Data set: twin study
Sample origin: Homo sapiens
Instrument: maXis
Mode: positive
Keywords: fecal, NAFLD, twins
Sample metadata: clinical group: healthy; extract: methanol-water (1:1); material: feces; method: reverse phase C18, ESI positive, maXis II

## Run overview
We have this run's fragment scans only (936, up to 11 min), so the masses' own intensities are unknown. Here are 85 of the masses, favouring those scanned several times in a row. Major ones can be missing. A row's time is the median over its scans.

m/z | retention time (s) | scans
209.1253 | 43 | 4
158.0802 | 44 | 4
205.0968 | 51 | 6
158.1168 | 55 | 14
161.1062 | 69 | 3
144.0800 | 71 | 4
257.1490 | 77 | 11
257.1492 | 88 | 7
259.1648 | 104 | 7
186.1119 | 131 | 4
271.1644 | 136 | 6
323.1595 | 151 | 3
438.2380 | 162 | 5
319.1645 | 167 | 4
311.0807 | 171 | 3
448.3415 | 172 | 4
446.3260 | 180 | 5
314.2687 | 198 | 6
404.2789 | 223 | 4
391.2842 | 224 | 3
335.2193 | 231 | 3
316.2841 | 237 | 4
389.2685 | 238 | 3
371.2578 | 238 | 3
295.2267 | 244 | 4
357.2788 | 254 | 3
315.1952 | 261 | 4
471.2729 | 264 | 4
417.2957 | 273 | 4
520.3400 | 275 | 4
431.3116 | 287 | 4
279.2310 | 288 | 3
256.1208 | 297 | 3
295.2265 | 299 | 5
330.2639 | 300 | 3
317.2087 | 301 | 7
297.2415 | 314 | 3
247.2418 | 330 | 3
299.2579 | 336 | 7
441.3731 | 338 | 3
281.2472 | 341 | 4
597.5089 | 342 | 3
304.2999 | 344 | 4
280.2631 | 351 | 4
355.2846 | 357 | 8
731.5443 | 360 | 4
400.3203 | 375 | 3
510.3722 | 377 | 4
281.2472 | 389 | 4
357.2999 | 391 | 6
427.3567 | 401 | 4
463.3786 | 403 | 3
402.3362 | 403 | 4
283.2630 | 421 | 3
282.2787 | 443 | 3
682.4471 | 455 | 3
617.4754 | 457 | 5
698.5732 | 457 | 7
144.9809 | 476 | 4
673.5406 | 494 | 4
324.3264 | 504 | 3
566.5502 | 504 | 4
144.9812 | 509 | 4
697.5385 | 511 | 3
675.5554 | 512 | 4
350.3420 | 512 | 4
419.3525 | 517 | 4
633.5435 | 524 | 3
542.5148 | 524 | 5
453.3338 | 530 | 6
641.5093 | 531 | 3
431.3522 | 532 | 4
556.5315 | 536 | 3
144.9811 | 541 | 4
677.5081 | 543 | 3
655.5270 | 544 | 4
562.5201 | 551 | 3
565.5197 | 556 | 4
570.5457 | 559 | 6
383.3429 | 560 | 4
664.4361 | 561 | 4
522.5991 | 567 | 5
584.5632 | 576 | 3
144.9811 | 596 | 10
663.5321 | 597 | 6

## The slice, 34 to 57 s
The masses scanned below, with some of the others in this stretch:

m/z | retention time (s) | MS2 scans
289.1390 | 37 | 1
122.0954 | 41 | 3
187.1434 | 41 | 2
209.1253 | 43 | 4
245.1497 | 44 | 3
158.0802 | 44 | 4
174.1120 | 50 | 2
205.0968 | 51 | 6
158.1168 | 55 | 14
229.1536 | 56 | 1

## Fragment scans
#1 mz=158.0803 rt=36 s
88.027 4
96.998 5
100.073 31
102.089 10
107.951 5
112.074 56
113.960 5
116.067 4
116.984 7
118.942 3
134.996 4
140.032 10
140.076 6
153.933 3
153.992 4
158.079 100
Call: The ion is C7H12NO3+. This scan alone may not settle the call.

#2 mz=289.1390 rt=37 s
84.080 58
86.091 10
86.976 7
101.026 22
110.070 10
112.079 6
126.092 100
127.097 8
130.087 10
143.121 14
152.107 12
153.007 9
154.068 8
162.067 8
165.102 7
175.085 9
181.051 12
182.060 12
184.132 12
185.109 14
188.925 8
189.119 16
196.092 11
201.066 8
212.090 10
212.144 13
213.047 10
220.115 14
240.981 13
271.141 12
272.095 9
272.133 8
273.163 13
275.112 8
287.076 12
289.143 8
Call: Ion formula probably C12H21N2O6+.

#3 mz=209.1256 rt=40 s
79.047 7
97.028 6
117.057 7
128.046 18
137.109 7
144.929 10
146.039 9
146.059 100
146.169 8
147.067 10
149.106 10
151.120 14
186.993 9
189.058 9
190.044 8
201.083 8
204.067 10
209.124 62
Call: The ion is C9H18N2NaO2+. Another ion of the same compound would help confirm this. Some main peaks are unassigned, so the spectrum may be mixed.

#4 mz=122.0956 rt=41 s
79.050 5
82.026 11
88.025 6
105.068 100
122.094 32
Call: The ion is C8H12N+. This scan alone may not settle the call.

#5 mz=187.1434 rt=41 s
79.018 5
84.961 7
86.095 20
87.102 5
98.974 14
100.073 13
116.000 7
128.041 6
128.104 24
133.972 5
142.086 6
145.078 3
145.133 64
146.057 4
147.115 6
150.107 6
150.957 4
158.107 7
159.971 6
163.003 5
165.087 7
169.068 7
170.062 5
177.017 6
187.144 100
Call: [M+H]+ of C9H18N2O2; best candidate, uncertain: N-(5-acetamidopentyl)acetamide, CC(=O)NCCCCCNC(C)=O.

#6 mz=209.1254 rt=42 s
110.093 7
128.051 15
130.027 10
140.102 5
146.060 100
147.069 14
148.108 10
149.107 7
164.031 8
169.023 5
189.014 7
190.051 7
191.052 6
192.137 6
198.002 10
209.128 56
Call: Comes out with scan 5, and together they fit one molecule, C9H18N2O2, as [M+H]+ there and [M+Na]+ here. Going by this scan only: Fragments with one fitting formula: 148.108 C5H14N3O2+. No formula scored well. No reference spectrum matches.

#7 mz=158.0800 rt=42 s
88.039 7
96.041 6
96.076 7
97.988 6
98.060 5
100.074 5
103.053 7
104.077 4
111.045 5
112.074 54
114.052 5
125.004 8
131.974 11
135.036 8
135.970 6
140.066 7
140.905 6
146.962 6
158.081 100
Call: The ion is C7H12NO3+. This scan alone may not settle the call.

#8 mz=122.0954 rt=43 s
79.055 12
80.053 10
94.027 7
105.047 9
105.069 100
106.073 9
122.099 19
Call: Precursor loses NH3 to 105.069. Fragments with one fitting formula: 105.069 C8H9+. No formula scored well. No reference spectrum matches.

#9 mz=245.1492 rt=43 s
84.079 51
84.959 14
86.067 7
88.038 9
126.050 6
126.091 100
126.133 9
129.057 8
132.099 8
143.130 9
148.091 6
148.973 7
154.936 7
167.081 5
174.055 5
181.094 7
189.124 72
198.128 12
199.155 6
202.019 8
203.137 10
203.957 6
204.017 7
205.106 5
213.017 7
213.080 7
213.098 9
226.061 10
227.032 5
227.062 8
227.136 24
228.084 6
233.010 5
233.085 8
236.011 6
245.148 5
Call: Ion C11H21N2O4+, likely [M+H]+ of C11H20N2O4; structure open.

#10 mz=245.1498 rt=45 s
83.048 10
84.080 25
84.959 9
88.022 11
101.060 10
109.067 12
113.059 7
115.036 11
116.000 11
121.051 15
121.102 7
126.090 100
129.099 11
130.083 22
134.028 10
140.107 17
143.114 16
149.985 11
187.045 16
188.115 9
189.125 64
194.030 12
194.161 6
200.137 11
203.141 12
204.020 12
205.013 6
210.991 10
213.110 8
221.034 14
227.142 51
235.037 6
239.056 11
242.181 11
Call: Ion C11H21N2O4+, likely [M+H]+ of C11H20N2O4; structure open.

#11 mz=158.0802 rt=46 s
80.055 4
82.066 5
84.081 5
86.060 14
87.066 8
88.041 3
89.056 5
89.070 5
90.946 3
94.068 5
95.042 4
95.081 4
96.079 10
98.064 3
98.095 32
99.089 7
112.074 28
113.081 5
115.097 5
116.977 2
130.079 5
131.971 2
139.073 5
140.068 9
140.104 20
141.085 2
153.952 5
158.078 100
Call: Precursor loses H2O to 140.068, CH2O2 to 112.074. Fragments with one fitting formula: 89.070 C3H9N2O+, 86.060 C4H8NO+, 84.081 C5H10N+. No formula scored well. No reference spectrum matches.

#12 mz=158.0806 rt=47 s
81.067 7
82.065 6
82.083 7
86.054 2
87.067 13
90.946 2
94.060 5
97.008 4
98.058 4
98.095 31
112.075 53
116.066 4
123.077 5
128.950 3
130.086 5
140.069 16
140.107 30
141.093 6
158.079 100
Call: Ion C7H12NO3+, likely [M+H]+ of C7H11NO3; structure open.
Annotated peaks: 82.065 C5H8N+; 112.075 C6H10NO+; 130.086 C6H12NO2+; 158.079 C7H12NO3+ precursor

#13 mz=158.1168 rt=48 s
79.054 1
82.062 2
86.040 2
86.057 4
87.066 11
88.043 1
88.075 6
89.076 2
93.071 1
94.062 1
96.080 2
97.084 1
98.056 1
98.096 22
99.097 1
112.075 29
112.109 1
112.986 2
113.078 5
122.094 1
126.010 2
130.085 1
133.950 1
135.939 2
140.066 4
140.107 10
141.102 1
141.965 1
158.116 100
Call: Ion C8H16NO2+, likely [M+H]+ of C8H15NO2; structure open. This scan alone may not settle the call.
Annotated peaks: 79.054 C6H7+; 88.075 C4H10NO+; 96.080 C6H10N+; 98.096 C6H12N+; 112.075 C6H10NO+; 140.107 C8H14NO+; 158.116 C8H16NO2+ precursor

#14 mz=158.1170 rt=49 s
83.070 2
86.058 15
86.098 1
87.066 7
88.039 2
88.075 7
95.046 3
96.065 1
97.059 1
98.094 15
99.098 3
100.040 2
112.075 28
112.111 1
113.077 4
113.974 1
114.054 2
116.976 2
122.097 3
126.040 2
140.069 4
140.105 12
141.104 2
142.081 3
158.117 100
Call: The ion is C8H16NO2+. This scan alone may not settle the call.

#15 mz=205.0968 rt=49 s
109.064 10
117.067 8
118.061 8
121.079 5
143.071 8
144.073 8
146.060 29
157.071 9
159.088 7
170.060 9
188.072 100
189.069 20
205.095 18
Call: The ion is C11H13N2O2+. This scan alone may not settle the call.

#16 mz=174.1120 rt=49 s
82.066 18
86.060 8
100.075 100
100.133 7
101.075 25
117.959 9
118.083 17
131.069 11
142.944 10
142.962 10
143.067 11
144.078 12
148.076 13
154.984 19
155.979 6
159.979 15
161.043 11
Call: Ion C8H16NO3+, likely [M+H]+ of C8H15NO3; structure open.

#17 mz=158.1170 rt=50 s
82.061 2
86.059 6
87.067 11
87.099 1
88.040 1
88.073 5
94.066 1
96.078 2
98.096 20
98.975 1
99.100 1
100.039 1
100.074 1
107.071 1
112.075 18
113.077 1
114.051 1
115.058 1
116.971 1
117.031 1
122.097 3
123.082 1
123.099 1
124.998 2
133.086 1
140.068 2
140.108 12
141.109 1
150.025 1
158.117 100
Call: Ion C8H16NO2+, likely [M+H]+ of C8H15NO2; structure open. This scan alone may not settle the call.
Annotated peaks: 86.059 C4H8NO+; 88.040 C3H6NO2+; 98.096 C6H12N+; 100.039 C4H6NO2+; 112.075 C6H10NO+; 122.097 C8H12N+; 158.117 C8H16NO2+ precursor

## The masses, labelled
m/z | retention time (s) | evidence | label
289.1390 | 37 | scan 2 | tentatively C12H21N2O6+
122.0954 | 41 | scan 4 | probably C8H12N+
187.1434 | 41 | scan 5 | tentatively N-(5-acetamidopentyl)acetamide, C9H18N2O2 [M+H]+
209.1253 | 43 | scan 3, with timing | probably [M+Na]+ of the molecule that gives 187.1434 (tentatively N-(5-acetamidopentyl)acetamide)
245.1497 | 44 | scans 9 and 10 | probably C11H20N2O4 [M+H]+
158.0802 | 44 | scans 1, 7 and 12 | probably C7H11NO3 [M+H]+
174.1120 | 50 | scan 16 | probably C8H15NO3 [M+H]+
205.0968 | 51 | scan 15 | probably C11H13N2O2+
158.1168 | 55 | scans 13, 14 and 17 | probably C8H15NO2 [M+H]+
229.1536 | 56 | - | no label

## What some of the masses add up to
- At 41 s, 2 masses probably come from one molecule, tentatively N-(5-acetamidopentyl)acetamide (C9H18N2O2): 187.1434 [M+H]+ and 209.1253 [M+Na]+.